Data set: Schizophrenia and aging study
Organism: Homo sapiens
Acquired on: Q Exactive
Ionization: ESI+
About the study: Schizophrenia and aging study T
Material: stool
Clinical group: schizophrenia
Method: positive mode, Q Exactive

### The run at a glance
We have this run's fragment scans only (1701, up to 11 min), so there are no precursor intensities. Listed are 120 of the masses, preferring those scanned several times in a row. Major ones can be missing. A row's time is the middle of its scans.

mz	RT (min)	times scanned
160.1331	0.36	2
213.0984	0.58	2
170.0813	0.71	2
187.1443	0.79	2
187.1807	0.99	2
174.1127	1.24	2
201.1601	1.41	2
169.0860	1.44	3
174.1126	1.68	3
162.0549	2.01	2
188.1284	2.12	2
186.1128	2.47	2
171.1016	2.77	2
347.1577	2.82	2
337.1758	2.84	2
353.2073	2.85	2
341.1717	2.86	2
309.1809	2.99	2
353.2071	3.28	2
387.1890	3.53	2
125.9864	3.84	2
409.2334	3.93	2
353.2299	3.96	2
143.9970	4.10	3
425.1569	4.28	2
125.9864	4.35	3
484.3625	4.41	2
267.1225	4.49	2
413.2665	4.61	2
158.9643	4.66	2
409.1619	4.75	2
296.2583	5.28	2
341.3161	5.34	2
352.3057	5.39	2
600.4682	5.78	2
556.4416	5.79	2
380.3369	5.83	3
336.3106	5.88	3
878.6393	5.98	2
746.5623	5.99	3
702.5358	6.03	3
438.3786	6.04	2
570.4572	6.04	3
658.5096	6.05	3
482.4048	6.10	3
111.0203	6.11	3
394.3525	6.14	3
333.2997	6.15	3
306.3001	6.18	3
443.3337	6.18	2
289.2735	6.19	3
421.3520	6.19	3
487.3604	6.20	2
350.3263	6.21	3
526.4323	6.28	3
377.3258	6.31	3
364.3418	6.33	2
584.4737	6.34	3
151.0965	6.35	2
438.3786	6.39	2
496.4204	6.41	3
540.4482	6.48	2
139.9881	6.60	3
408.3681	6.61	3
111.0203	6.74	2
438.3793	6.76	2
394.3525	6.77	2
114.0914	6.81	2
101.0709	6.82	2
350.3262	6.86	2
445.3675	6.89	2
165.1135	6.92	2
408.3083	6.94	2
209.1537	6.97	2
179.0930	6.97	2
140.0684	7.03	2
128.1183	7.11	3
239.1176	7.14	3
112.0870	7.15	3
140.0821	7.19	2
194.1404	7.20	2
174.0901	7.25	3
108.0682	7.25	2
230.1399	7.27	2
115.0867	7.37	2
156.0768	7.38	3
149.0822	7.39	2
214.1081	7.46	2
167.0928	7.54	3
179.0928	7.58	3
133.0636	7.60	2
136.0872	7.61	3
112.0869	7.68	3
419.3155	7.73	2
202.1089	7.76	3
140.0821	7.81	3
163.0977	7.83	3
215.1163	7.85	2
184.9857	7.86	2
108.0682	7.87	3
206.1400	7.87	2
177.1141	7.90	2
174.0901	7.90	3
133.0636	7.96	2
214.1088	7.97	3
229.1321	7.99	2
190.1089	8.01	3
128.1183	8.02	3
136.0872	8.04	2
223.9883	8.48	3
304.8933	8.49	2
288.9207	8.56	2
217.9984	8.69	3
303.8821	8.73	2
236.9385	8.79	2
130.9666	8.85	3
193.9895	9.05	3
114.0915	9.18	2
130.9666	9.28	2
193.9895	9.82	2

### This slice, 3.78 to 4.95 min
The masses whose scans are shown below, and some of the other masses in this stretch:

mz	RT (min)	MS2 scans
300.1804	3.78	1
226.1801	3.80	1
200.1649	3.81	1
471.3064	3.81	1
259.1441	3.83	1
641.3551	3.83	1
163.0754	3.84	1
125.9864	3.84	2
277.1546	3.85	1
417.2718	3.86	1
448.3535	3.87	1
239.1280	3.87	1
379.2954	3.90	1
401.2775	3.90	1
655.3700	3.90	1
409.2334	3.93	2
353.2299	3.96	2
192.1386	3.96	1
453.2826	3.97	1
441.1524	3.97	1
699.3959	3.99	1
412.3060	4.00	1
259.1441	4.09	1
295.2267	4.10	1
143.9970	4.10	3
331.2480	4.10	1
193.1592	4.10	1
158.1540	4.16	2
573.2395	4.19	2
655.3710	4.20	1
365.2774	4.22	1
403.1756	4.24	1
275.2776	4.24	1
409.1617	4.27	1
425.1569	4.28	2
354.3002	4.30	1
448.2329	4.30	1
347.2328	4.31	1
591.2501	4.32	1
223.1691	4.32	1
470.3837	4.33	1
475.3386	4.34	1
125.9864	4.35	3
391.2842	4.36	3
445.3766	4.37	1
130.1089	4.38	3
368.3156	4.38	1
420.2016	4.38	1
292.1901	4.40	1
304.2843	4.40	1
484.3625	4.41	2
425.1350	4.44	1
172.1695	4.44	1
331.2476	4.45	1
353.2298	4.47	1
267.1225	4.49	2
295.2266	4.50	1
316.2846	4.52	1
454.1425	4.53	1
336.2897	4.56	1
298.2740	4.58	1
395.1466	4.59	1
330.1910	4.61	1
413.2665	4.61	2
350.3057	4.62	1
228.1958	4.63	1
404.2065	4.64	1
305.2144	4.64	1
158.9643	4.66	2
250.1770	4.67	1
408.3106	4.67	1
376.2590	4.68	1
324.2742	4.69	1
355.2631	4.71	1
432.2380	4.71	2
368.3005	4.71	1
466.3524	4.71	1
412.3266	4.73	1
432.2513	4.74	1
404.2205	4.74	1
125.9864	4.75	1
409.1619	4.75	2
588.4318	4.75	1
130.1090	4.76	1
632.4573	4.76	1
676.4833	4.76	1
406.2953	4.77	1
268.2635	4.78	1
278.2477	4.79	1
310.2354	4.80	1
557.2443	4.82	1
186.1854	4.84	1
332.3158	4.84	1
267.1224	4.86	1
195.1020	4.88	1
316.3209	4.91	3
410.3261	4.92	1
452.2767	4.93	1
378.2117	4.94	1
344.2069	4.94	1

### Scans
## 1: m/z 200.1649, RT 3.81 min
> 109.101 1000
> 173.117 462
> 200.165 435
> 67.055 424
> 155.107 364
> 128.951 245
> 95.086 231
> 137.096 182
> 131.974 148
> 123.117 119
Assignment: Ion formula probably C11H22NO2+. This spectrum alone may not be enough to confirm it.
Assigned peaks: 67.055 C5H7+ (loss of C6H15NO2) | 95.086 C7H11+ (loss of C4H11NO2) | 109.101 C8H13+ (loss of C3H9NO2) | 123.117 C9H15+ (loss of C2H7NO2) | 137.096 C9H13O+ | 155.107 C9H15O2+ (loss of C2H7N) | 200.165 C11H22NO2+ (precursor)

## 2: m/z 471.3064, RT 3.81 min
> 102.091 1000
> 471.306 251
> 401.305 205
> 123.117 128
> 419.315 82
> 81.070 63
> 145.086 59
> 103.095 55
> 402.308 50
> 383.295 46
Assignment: Ion C24H43N2O7+, likely [M+H]+ of C24H42N2O7; structure open. A better scan would help confirm this.
Assigned peaks: 81.070 C6H9+ | 102.091 C5H12NO+ | 123.117 C9H15+ | 145.086 C7H13O3+ | 471.306 C24H43N2O7+ (precursor)

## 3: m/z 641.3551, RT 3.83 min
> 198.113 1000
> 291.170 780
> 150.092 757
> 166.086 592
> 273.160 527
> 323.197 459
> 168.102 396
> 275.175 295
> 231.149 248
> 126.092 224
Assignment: Small ions: 168.102 C9H14NO2+, 150.092 C9H12NO+, 126.092 C7H12NO+.

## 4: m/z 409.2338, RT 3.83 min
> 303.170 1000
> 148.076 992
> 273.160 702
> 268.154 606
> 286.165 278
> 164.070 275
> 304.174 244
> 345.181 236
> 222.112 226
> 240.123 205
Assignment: Candidate ion formulas, none certain: C21H33N2O6+ 0.24.

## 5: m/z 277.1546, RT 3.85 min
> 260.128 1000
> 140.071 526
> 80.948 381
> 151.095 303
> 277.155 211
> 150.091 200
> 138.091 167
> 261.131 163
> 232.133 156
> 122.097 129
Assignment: Ion C15H21N2O3+, likely [M+H]+ of C15H20N2O3; structure open.
Assigned peaks: 122.097 C8H12N+ (loss of C7H9NO3) | 138.091 C8H12NO+ (loss of C7H9NO2) | 140.071 C7H10NO2+ (loss of C8H11NO) | 150.091 C9H12NO+ (loss of C6H9NO2) | 232.133 C14H18NO2+ (loss of CH3NO) | 260.128 C15H18NO3+ (loss of NH3) | 277.155 C15H21N2O3+ (precursor)

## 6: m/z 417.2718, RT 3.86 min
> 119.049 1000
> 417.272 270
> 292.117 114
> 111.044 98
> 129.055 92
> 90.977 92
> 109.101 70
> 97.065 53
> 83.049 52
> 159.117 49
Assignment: Ion C22H38N2NaO4+, likely [M+Na]+ of C22H38N2O4; structure open. Another ion of the same compound would help confirm this.
Assigned peaks: 83.049 C5H7O+ | 97.065 C6H9O+ | 109.101 C8H13+ | 111.044 C6H7O2+ | 119.049 C8H7O+ | 129.055 C6H9O3+ | 159.117 C12H15+ | 417.272 C22H38N2NaO4+ (precursor)

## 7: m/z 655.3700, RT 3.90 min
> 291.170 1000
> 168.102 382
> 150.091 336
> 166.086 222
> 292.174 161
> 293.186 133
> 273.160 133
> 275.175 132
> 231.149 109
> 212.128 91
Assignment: Ion formula probably C35H51N4O8+. Likely class: Tetrapyrroles and derivatives.
Assigned peaks: 150.091 C9H12NO+ | 166.086 C9H12NO2+ | 168.102 C9H14NO2+ | 212.128 C11H18NO3+ | 231.149 C14H19N2O+ | 273.160 C16H21N2O2+ | 275.175 C16H23N2O2+ | 291.170 C16H23N2O3+ | 293.186 C16H25N2O3+

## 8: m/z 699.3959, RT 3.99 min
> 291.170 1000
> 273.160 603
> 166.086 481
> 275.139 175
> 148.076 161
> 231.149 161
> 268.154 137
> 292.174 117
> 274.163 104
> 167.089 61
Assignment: Candidate ion formulas, none certain: C37H55N4O9+ 0.11.

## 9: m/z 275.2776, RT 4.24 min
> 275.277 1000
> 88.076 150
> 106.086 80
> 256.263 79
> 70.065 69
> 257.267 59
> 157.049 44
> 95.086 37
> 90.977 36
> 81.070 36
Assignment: Mass differences fit H2O to 257.267. Small ions: 70.065 C4H8N+. Commonly read as 70.065 (proline immonium), though other structures fit.

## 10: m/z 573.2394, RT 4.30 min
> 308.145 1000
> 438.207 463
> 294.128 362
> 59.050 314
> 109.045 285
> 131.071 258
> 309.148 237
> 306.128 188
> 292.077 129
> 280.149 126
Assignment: Ion C33H34FN2O6+, likely [M+H]+ of C33H33FN2O6; structure open.
Assigned peaks: 59.050 C3H7O+ | 109.045 C7H6F+ | 131.071 C6H11O3+ | 280.149 C19H19FN+

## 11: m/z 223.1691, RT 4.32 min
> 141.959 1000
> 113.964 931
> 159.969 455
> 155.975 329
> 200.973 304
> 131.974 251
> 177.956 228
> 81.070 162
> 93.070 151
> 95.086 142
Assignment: Ion C14H23O2+, likely [M+H]+ of C14H22O2; structure open. Much of the strong signal is not assigned to this ion.

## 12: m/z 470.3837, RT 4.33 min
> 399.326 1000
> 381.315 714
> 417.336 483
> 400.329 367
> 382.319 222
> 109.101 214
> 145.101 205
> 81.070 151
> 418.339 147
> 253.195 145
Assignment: Ion C27H52NO5+, likely [M+NH4]+ of C27H48O5; structure open. Likely class: Steroids and steroid derivatives.
Possible structures for C27H48O5 [M+NH4]+ (probability): 5beta-Bufol, CC(CCCC(C)(O)CO)C1CCC2C3C(O)CC4CC(O)CCC4(C)C3CC(O)C12C 14% | 5b-Cholestane-3a,7a,12a,24,25-pentol, CC(CCC(O)C(C)(C)O)C1CCC2C3C(O)CC4CC(O)CCC4(C)C3CC(O)C12C 8% | 5b-Cholestane-3a,7a,12a,23R,25-pentol, CC(CC(O)CC(C)(C)O)C1CCC2C3C(O)CC4CC(O)CCC4(C)C3CC(O)C12C 5% | 5beta-cholestane-3alpha,7alpha,12alpha,24,26-pentol, CC(CO)C(O)CCC(C)C1CCC2C3C(O)CC4CC(O)CCC4(C)C3CC(O)C12C 4% | something else 69%
Assigned peaks: 81.070 C6H9+ | 109.101 C8H13+ | 145.101 C11H13+ | 253.195 C19H25+ | 381.315 C27H41O+ | 399.326 C27H43O2+ | 417.336 C27H45O3+ (loss of 2 H2O + NH3)

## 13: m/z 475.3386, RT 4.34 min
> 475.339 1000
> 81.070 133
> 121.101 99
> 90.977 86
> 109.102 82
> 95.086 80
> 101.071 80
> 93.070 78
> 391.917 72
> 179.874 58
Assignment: Elutes with scan 12, and together they fit one molecule, C27H48O5, as [M+NH4]+ there and [M+Na]+ here. The ion is then C27H48NaO5+.
Assigned peaks: 81.070 C6H9+ | 93.070 C7H9+ | 95.086 C7H11+ | 109.102 C8H13+ | 121.101 C9H13+ | 475.339 C27H48NaO5+ (precursor)

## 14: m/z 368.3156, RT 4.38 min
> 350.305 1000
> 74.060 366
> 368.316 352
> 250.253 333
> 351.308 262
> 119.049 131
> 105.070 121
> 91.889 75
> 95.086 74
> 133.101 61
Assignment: The ion is C22H42NO3+.
Assigned peaks: 74.060 C3H8NO+ | 95.086 C7H11+ | 105.070 C8H9+ | 119.049 C8H7O+ | 133.101 C10H13+ | 250.253 C17H32N+ (loss of C5H10O3) | 350.305 C22H40NO2+ (loss of H2O) | 368.316 C22H42NO3+ (precursor)

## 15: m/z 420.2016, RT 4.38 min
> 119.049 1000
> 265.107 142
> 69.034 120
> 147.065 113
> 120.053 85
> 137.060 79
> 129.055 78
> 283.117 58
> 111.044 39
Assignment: Ion C22H30NO7+, likely [M+NH4]+ of C22H26O7; structure open. Likely class: Benzene and substituted derivatives.
Assigned peaks: 69.034 C4H5O+ | 119.049 C8H7O+ | 129.055 C6H9O3+ | 137.060 C8H9O2+ | 147.065 C6H11O4+ | 265.107 C14H17O5+ (loss of C8H13NO2) | 283.117 C14H19O6+ (loss of C8H11NO)

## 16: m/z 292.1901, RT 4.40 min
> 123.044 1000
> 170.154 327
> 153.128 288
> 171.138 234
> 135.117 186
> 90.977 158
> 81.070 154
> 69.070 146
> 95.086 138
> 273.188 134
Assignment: Tentatively N-[(3,4-dihydroxyphenyl)methyl]-8-methylnon-6-enamide, CC(C)C=CCCCCC(=O)NCc1ccc(O)c(O)c1 (C17H25NO3, [M+H]+).
Possible structures for C17H25NO3 [M+H]+ (probability): N-[(3,4-dihydroxyphenyl)methyl]-8-methylnon-6-enamide, CC(C)C=CCCCCC(=O)NCc1ccc(O)c(O)c1 57% | something else 43%
Assigned peaks: 69.070 C5H9+ | 81.070 C6H9+ | 95.086 C7H11+ (loss of C10H15NO3) | 123.044 C7H7O2+ (loss of C10H19NO) | 135.117 C10H15+ (loss of C7H11NO3) | 153.128 C10H17O+ (loss of C7H9NO2) | 170.154 C10H20NO+ (loss of C7H6O2) | 171.138 C10H19O2+ (loss of C7H7NO)

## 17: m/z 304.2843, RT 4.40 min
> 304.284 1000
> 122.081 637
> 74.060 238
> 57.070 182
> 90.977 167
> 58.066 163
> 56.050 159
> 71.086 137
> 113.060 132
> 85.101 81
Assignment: The ion is C17H38NO3+.
Assigned peaks: 56.050 C3H6N+ | 57.070 C4H9+ | 58.066 C3H8N+ | 71.086 C5H11+ | 74.060 C3H8NO+ | 85.101 C6H13+ | 113.060 C6H9O2+ | 122.081 C4H12NO3+ (loss of C13H26) | 304.284 C17H38NO3+ (precursor)

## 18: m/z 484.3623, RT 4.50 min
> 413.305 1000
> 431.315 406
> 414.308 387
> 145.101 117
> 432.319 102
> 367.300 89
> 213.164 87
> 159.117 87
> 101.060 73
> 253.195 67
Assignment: Ion C27H50NO6+, likely [M+NH4]+ of C27H46O6; structure open. Likely class: Steroids and steroid derivatives.
Possible structures for C27H46O6 [M+NH4]+ (probability): CC(CCC(O)C(C)C(=O)O)C1CCC2C3C(O)CC4CC(O)CCC4(C)C3CC(O)C12C 13% | CC(CCCC(C)(O)C(=O)O)C1CCC2C3C(O)CC4CC(O)CCC4(C)C3CC(O)C12C 11% | CC(CCC(O)C(C)C(=O)O)C1C(O)CC2C3C(O)CC4CC(O)CCC4(C)C3CCC21C 3% | something else 73%
Assigned peaks: 101.060 C5H9O2+ | 145.101 C11H13+ | 159.117 C12H15+ | 213.164 C16H21+ | 253.195 C19H25+ | 367.300 C26H39O+ | 413.305 C27H41O3+ | 431.315 C27H43O4+ (loss of 2 H2O + NH3)

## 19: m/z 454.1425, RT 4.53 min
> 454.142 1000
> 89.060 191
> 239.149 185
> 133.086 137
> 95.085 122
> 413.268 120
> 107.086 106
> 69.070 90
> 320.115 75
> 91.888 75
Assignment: Small ions: 133.086 C6H13O3+, 107.086 C8H11+, 95.085 C7H11+, 89.060 C4H9O2+, 69.070 C5H9+. Commonly read as 133.086 (polyethylene glycol unit), 89.060 (polyethylene glycol unit), though other structures fit.

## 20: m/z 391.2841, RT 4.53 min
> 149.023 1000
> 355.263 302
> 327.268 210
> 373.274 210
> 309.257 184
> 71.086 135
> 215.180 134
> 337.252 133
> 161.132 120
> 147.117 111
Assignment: The ion is C24H39O4+.
Assigned peaks: 71.086 C5H11+ | 147.117 C11H15+ | 149.023 C8H5O3+ | 161.132 C12H17+ | 215.180 C16H23+ (loss of C8H16O4) | 309.257 C23H33+ | 327.268 C23H35O+ (loss of CH2O2 + H2O) | 337.252 C24H33O+ (loss of 3 H2O) | 355.263 C24H35O2+ (loss of 2 H2O) | 373.274 C24H37O3+ (loss of H2O)

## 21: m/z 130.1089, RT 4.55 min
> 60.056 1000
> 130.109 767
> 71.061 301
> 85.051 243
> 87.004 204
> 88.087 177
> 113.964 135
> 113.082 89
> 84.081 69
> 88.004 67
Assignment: Ion C4H12N5+, likely [M+H]+ of C4H11N5; structure open. Likely class: Organonitrogen compounds.
Assigned peaks: 71.061 C3H7N2+ (loss of CH5N3) | 88.087 C3H10N3+ (loss of CH2N2) | 113.082 C4H9N4+ (loss of NH3) | 130.109 C4H12N5+ (precursor)

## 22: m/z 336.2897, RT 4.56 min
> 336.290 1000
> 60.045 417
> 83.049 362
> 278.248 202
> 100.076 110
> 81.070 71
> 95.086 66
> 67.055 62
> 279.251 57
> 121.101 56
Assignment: The ion is C21H38NO2+.
Assigned peaks: 60.045 C2H6NO+ | 67.055 C5H7+ | 81.070 C6H9+ | 83.049 C5H7O+ | 95.086 C7H11+ | 100.076 C5H10NO+ | 121.101 C9H13+ | 278.248 C18H32NO+ (loss of C3H6O) | 336.290 C21H38NO2+ (precursor)

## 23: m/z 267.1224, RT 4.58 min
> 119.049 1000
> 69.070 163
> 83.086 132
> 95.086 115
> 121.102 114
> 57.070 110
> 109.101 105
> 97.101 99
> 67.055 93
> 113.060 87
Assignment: Ion formula probably C14H19O5+.
Assigned peaks: 57.070 C4H9+ | 67.055 C5H7+ | 69.070 C5H9+ (loss of C9H10O5) | 83.086 C6H11+ (loss of C8H8O5) | 95.086 C7H11+ (loss of C7H8O5) | 97.101 C7H13+ (loss of C7H6O5) | 109.101 C8H13+ (loss of C6H6O5) | 113.060 C6H9O2+ (loss of C8H10O3) | 119.049 C8H7O+ (loss of C6H12O4) | 121.102 C9H13+ (loss of C5H6O5)

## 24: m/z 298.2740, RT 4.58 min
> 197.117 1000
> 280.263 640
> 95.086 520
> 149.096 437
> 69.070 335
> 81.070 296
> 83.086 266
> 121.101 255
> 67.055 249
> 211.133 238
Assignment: The ion is C18H36NO2+.
Assigned peaks: 67.055 C5H7+ | 69.070 C5H9+ | 81.070 C6H9+ | 83.086 C6H11+ | 95.086 C7H11+ | 121.101 C9H13+ | 149.096 C10H13O+ | 280.263 C18H34NO+ (loss of H2O)

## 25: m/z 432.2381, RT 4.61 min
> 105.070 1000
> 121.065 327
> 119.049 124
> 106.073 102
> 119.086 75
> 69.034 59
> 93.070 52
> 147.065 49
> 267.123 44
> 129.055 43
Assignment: Ion C24H34NO6+, likely [M+NH4]+ of C24H30O6; structure open.
Assigned peaks: 69.034 C4H5O+ | 93.070 C7H9+ | 105.070 C8H9+ | 119.049 C8H7O+ | 119.086 C9H11+ | 121.065 C8H9O+ | 129.055 C6H9O3+ | 147.065 C6H11O4+ | 267.123 C14H19O5+ (loss of C10H15NO)

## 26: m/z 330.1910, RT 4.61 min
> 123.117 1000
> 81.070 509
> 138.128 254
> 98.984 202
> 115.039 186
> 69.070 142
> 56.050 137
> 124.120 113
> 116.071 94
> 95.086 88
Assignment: Ion C16H28NO6+, likely [M+H]+ of C16H27NO6; structure open. Likely class: Fatty Acyls.
Assigned peaks: 56.050 C3H6N+ | 69.070 C5H9+ | 81.070 C6H9+ | 95.086 C7H11+ | 115.039 C5H7O3+ | 116.071 C5H10NO2+ | 123.117 C9H15+ | 138.128 C9H16N+ (loss of C7H12O6)

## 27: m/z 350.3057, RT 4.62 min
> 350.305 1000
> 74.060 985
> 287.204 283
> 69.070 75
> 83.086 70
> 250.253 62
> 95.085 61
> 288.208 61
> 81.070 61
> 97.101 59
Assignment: The ion is C22H40NO2+.
Assigned peaks: 69.070 C5H9+ | 74.060 C3H8NO+ | 81.070 C6H9+ | 83.086 C6H11+ | 95.085 C7H11+ | 97.101 C7H13+ | 250.253 C17H32N+ (loss of C5H8O2) | 350.305 C22H40NO2+ (precursor)

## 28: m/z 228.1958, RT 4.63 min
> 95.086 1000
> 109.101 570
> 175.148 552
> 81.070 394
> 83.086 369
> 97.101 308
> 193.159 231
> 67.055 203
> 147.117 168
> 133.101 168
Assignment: The ion is C13H26NO2+. Likely class: Fatty Acyls.
Assigned peaks: 67.055 C5H7+ (loss of C8H19NO2) | 81.070 C6H9+ (loss of C7H17NO2) | 83.086 C6H11+ (loss of C7H15NO2) | 95.086 C7H11+ (loss of C6H15NO2) | 97.101 C7H13+ (loss of C6H13NO2) | 109.101 C8H13+ (loss of C5H13NO2) | 133.101 C10H13+ | 147.117 C11H15+ | 175.148 C13H19+ (loss of 2 H2O + NH3) | 193.159 C13H21O+ (loss of H2O + NH3)

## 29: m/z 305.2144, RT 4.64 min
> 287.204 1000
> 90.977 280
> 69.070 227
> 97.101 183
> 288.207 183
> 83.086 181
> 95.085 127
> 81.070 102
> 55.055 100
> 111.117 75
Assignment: Ion C16H33O3S+, likely [M+H]+ of C16H32O3S; structure open.
Assigned peaks: 55.055 C4H7+ | 69.070 C5H9+ | 81.070 C6H9+ | 83.086 C6H11+ | 95.085 C7H11+ | 97.101 C7H13+ | 111.117 C8H15+ (loss of C8H18O3S) | 287.204 C16H31O2S+ (loss of H2O)

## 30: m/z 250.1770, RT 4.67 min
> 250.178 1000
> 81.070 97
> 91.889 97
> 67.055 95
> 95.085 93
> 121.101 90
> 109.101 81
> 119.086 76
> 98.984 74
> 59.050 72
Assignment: Ion formula probably C13H25NNaO2+. Another ion of the same compound would help confirm this.
Assigned peaks: 59.050 C3H7O+ (loss of C10H18NNaO) | 67.055 C5H7+ (loss of C8H18NNaO2) | 81.070 C6H9+ (loss of C7H16NNaO2) | 95.085 C7H11+ (loss of C6H14NNaO2) | 109.101 C8H13+ (loss of C5H12NNaO2) | 119.086 C9H11+ | 121.101 C9H13+ | 250.178 C13H25NNaO2+ (precursor)

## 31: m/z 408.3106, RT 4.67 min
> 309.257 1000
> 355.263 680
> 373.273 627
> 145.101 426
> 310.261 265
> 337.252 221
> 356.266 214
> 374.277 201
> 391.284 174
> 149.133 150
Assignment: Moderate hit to 12-Ketolithocholic acid, C(CC(=O)O)C(C)C1CCC2C3CCC4CC(O)CCC4(C)C3CC(=O)C12C; C24H38O4 as [M+NH4]+. The formula is firmer than the structure. (Steroids and steroid derivatives).
Assigned peaks: 145.101 C11H13+ | 149.133 C11H17+ | 309.257 C23H33+ | 337.252 C24H33O+ | 355.263 C24H35O2+ (loss of 2 H2O + NH3) | 373.273 C24H37O3+ (loss of H2O + NH3) | 391.284 C24H39O4+ (loss of NH3)

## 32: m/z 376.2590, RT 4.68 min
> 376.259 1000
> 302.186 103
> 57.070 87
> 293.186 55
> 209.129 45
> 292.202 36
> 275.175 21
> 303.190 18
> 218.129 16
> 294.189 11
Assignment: The ion is C21H34N3O3+.
Assigned peaks: 57.070 C4H9+ | 209.129 C11H17N2O2+ (loss of C10H17NO) | 218.129 C12H16N3O+ (loss of C9H18O2) | 275.175 C16H23N2O2+ (loss of C5H11NO) | 292.202 C16H26N3O2+ (loss of C5H8O) | 293.186 C16H25N2O3+ (loss of C5H9N) | 302.186 C17H24N3O2+ (loss of C4H10O) | 376.259 C21H34N3O3+ (precursor)

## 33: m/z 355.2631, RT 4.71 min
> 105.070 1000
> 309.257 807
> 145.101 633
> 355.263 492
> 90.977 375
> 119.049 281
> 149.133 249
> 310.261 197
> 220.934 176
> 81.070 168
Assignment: Elutes with scan 31, and the two masses fit one molecule, C24H38O4, as [M+NH4]+ there and [M+H-2H2O]+ here. That would make the ion C24H35O2+.
Assigned peaks: 81.070 C6H9+ | 105.070 C8H9+ | 119.049 C8H7O+ | 145.101 C11H13+ | 149.133 C11H17+ | 309.257 C23H33+ (loss of CH2O2) | 355.263 C24H35O2+ (precursor)

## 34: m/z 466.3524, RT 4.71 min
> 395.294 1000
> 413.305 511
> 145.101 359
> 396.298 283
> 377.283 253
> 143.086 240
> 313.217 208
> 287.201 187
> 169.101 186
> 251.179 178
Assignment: Ion C27H48NO5+, likely [M+NH4]+ of C27H44O5; structure open. Likely class: Steroids and steroid derivatives.
Possible structures for C27H44O5 [M+NH4]+ (probability): 3alpha,12alpha-Dihydroxy-7-oxo-5beta-cholestan-26-oic acid, CC(CCCC(C)C1CCC2C3C(=O)CC4CC(O)CCC4(C)C3CC(O)C12C)C(=O)O 15% | CC1(C)CCC(C(C)(O)C2CCC3(O)C4=CCC5CC(O)C(O)CC5(C)C4CCC23C)O1 4% | something else 81%
Assigned peaks: 143.086 C11H11+ | 145.101 C11H13+ | 169.101 C13H13+ | 251.179 C19H23+ | 377.283 C27H37O+ | 395.294 C27H39O2+ | 413.305 C27H41O3+ (loss of 2 H2O + NH3)

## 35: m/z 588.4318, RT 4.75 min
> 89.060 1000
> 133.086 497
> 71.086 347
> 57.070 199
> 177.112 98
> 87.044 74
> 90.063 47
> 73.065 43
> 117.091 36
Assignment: Tentatively CCCCCCCCOCCOCCOCCOCCOCCOCCOCCOCCOCCOCCO (C28H58O11, [M+NH4]+). Likely class: Organooxygen compounds.
Possible structures for C28H58O11 [M+NH4]+ (probability): CCCCCCCCOCCOCCOCCOCCOCCOCCOCCOCCOCCOCCO 50% | CCCCC(CC)COCCOCCOCCOCCOCCOCCOCCOCCOCCOCCO 6% | something else 44%
Assigned peaks: 57.070 C4H9+ | 71.086 C5H11+ | 73.065 C4H9O+ | 87.044 C4H7O2+ | 89.060 C4H9O2+ | 133.086 C6H13O3+ | 177.112 C8H17O4+

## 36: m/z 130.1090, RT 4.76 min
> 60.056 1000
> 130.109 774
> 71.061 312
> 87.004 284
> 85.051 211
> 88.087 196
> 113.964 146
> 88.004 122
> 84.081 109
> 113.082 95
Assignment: Ion C4H12N5+, likely [M+H]+ of C4H11N5; structure open. Likely class: Organonitrogen compounds.
Assigned peaks: 71.061 C3H7N2+ (loss of CH5N3) | 88.087 C3H10N3+ (loss of CH2N2) | 113.082 C4H9N4+ (loss of NH3) | 130.109 C4H12N5+ (precursor)

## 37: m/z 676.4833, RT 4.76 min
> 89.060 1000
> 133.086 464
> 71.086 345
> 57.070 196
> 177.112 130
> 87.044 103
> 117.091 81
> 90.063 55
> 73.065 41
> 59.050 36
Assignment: Tentatively CCCCCCCCOCCOCCOCCOCCOCCOCCOCCOCCOCCOCCOCCOCCO (C32H66O13, [M+NH4]+). Likely class: Organooxygen compounds.
Possible structures for C32H66O13 [M+NH4]+ (probability): CCCCCCCCOCCOCCOCCOCCOCCOCCOCCOCCOCCOCCOCCOCCO 63% | something else 37%
Assigned peaks: 57.070 C4H9+ | 71.086 C5H11+ | 73.065 C4H9O+ | 87.044 C4H7O2+ | 89.060 C4H9O2+ | 117.091 C6H13O2+ | 133.086 C6H13O3+ | 177.112 C8H17O4+

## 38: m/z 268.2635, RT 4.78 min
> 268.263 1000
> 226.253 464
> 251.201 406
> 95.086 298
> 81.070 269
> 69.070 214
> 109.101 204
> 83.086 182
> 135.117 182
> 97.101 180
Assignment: Ion formula probably C17H34NO+.
Assigned peaks: 69.070 C5H9+ (loss of C12H25NO) | 81.070 C6H9+ (loss of C11H25NO) | 83.086 C6H11+ (loss of C11H23NO) | 95.086 C7H11+ (loss of C10H23NO) | 97.101 C7H13+ (loss of C10H21NO) | 109.101 C8H13+ (loss of C9H21NO) | 135.117 C10H15+ | 226.253 C15H32N+ (loss of C2H2O) | 268.263 C17H34NO+ (precursor)

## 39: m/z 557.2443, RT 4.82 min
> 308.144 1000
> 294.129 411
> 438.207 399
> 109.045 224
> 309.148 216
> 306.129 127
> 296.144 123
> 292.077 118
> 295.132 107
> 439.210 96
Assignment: Ion C33H34FN2O5+, likely [M+H]+ of C33H33FN2O5; structure open.
Possible structures for C33H33FN2O5 [M+H]+ (probability): CC(C)C1(C(=O)Nc2ccccc2)C(=O)N(CCC2CC(O)CC(=O)O2)C(c2ccc(F)cc2)=C1c1ccccc1 16% | CC(C)c1c(OC(=O)Nc2ccccc2)c(-c2ccccc2)c(-c2ccc(F)cc2)n1CCC1CC(O)CC(=O)O1 5% | CC(C)c1c(C(=O)Nc2ccccc2)c(-c2ccccc2O)c(-c2ccc(F)cc2)n1CCC1CC(O)CC(=O)O1 (in silico) 3% | something else 76%
Assigned peaks: 109.045 C7H6F+ | 306.129 C20H17FNO+

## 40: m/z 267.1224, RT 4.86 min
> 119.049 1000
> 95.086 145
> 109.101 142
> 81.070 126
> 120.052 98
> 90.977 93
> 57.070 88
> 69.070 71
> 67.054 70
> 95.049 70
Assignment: Ion C14H19O5+, likely [M+H]+ of C14H18O5; structure open. Likely class: Benzene and substituted derivatives.
Assigned peaks: 57.070 C4H9+ | 67.054 C5H7+ | 69.070 C5H9+ (loss of C9H10O5) | 81.070 C6H9+ (loss of C8H10O5) | 95.049 C6H7O+ (loss of C8H12O4) | 95.086 C7H11+ (loss of C7H8O5) | 109.101 C8H13+ (loss of C6H6O5) | 119.049 C8H7O+ (loss of C6H12O4)

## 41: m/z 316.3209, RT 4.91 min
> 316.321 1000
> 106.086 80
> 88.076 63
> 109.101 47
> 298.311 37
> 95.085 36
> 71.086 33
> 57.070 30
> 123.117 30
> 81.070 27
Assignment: The ion is C19H42NO2+.
Assigned peaks: 57.070 C4H9+ | 71.086 C5H11+ | 81.070 C6H9+ | 95.085 C7H11+ | 109.101 C8H13+ | 123.117 C9H15+ | 298.311 C19H40NO+ (loss of H2O) | 316.321 C19H42NO2+ (precursor)

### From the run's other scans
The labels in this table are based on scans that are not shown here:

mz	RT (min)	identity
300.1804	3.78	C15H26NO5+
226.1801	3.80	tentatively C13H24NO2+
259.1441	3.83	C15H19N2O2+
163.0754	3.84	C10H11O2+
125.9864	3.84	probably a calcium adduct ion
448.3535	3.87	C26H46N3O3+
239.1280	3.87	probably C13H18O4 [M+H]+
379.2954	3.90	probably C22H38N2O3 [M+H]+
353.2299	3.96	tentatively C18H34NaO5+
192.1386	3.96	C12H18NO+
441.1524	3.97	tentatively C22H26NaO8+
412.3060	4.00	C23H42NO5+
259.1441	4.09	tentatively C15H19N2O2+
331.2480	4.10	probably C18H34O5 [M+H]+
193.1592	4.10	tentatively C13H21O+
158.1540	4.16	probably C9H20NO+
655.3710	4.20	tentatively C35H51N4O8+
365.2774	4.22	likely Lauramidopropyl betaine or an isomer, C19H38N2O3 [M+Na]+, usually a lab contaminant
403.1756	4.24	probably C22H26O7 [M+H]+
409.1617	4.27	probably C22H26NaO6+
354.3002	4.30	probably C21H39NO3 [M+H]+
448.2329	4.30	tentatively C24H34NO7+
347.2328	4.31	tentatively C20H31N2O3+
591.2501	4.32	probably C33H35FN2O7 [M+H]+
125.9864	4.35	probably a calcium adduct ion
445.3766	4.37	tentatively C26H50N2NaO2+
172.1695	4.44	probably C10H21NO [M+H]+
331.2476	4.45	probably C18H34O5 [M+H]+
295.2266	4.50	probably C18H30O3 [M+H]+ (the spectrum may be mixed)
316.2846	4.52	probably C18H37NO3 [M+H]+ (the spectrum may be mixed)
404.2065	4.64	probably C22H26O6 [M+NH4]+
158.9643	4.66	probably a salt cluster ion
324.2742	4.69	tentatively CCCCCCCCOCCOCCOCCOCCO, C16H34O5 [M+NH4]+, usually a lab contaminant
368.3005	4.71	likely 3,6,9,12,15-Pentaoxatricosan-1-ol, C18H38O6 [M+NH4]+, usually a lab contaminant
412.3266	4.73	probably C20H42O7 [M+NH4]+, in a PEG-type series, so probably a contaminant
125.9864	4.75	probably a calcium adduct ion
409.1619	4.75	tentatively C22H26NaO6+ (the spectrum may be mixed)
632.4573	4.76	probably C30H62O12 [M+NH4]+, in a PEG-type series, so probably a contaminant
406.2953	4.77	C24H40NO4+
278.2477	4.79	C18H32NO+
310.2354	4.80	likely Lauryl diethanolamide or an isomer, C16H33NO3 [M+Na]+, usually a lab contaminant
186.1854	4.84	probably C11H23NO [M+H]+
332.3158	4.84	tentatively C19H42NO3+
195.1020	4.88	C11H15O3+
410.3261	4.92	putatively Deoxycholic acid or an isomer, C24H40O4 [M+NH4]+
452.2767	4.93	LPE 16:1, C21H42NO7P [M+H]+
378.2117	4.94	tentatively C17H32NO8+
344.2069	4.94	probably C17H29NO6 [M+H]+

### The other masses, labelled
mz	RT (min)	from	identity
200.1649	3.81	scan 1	tentatively C11H22NO2+
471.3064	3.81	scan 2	probably C24H42N2O7 [M+H]+
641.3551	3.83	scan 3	unassigned
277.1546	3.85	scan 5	probably C15H20N2O3 [M+H]+
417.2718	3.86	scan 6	probably C22H38N2O4 [M+Na]+
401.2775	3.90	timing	probably [M+Na]+ of the molecule that gives 379.2954 (C22H38N2O3)
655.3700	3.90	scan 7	tentatively C35H51N4O8+
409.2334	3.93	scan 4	unassigned
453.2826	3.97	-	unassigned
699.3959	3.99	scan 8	unassigned
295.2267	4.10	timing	probably [M+H-2H2O]+ of the molecule that gives 331.2480 (C18H34O5)
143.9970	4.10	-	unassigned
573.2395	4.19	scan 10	probably C33H33FN2O6 [M+H]+
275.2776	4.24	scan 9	unassigned
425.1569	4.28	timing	probably [M+Na]+ of the molecule that gives 403.1756 (C22H26O7)
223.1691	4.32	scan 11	probably C14H22O2 [M+H]+ (the spectrum may be mixed)
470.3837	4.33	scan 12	probably C27H48O5 [M+NH4]+
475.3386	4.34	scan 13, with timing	probably [M+Na]+ of the molecule that gives 470.3837 (C27H48O5)
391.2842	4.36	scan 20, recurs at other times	C24H39O4+ (perhaps background, or a peak's tail)
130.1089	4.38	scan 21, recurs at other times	probably C4H11N5 [M+H]+ (perhaps background, or a peak's tail)
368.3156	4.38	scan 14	C22H42NO3+
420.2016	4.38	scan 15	probably C22H26O7 [M+NH4]+
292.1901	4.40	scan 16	tentatively N-[(3,4-dihydroxyphenyl)methyl]-8-methylnon-6-enamide, C17H25NO3 [M+H]+
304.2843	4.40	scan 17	C17H38NO3+
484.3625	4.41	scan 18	probably C27H46O6 [M+NH4]+
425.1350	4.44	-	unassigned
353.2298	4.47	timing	probably [M+Na]+ of the molecule that gives 331.2476 (C18H34O5)
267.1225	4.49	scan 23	tentatively C14H19O5+
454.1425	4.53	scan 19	unassigned
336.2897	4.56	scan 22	C21H38NO2+
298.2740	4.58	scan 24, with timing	probably [M+H-H2O]+ of the molecule that gives 316.2846 (C18H37NO3)
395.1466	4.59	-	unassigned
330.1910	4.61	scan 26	probably C16H27NO6 [M+H]+
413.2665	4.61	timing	probably [M+Na]+ of the molecule that gives 408.3106 (tentatively 12-Ketolithocholic acid or an isomer)
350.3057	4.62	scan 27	C22H40NO2+
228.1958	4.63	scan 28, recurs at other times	C13H26NO2+ (perhaps background, or a peak's tail)
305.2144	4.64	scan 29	probably C16H32O3S [M+H]+
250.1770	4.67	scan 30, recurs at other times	tentatively C13H25NNaO2+ (perhaps background, or a peak's tail)
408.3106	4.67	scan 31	tentatively 12-Ketolithocholic acid or an isomer, C24H38O4 [M+NH4]+
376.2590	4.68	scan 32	C21H34N3O3+
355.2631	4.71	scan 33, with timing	probably [M+H-2H2O]+ of the molecule that gives 408.3106 (tentatively 12-Ketolithocholic acid or an isomer)
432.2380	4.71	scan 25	probably C24H30O6 [M+NH4]+
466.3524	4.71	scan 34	probably C27H44O5 [M+NH4]+
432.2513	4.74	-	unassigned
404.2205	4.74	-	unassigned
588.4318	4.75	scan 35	tentatively CCCCCCCCOCCOCCOCCOCCOCCOCCOCCOCCOCCOCCO, C28H58O11 [M+NH4]+, usually a lab contaminant
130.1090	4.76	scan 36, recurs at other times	probably C4H11N5 [M+H]+ (perhaps background, or a peak's tail)
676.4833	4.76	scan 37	tentatively CCCCCCCCOCCOCCOCCOCCOCCOCCOCCOCCOCCOCCOCCOCCO, C32H66O13 [M+NH4]+, usually a lab contaminant
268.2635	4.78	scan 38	tentatively C17H34NO+
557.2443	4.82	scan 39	probably C33H33FN2O5 [M+H]+
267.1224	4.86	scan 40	probably C14H18O5 [M+H]+
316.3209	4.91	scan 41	C19H42NO2+

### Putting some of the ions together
- At 3.90 min, 2 masses probably come from one molecule, C22H38N2O3: 379.2954 [M+H]+ and 401.2775 [M+Na]+.
- At 4.10 min, 2 masses probably come from one molecule, C18H34O5: 331.2480 [M+H]+ and 295.2267 [M+H-2H2O]+.
- At 4.24 min, 2 masses probably come from one molecule, C22H26O7: 403.1756 [M+H]+ and 425.1569 [M+Na]+.
- At 4.33 min, 2 masses probably come from one molecule, C27H48O5: 470.3837 [M+NH4]+ and 475.3386 [M+Na]+.
- At 4.45 min, 2 masses probably come from one molecule, C18H34O5: 331.2476 [M+H]+ and 353.2298 [M+Na]+.
- At 4.52 min, 2 masses probably come from one molecule, C18H37NO3: 316.2846 [M+H]+ and 298.2740 [M+H-H2O]+.
- At 4.67 min, 3 masses probably come from one molecule, tentatively 12-Ketolithocholic acid or an isomer (C24H38O4): 408.3106 [M+NH4]+, 413.2665 [M+Na]+ and 355.2631 [M+H-2H2O]+.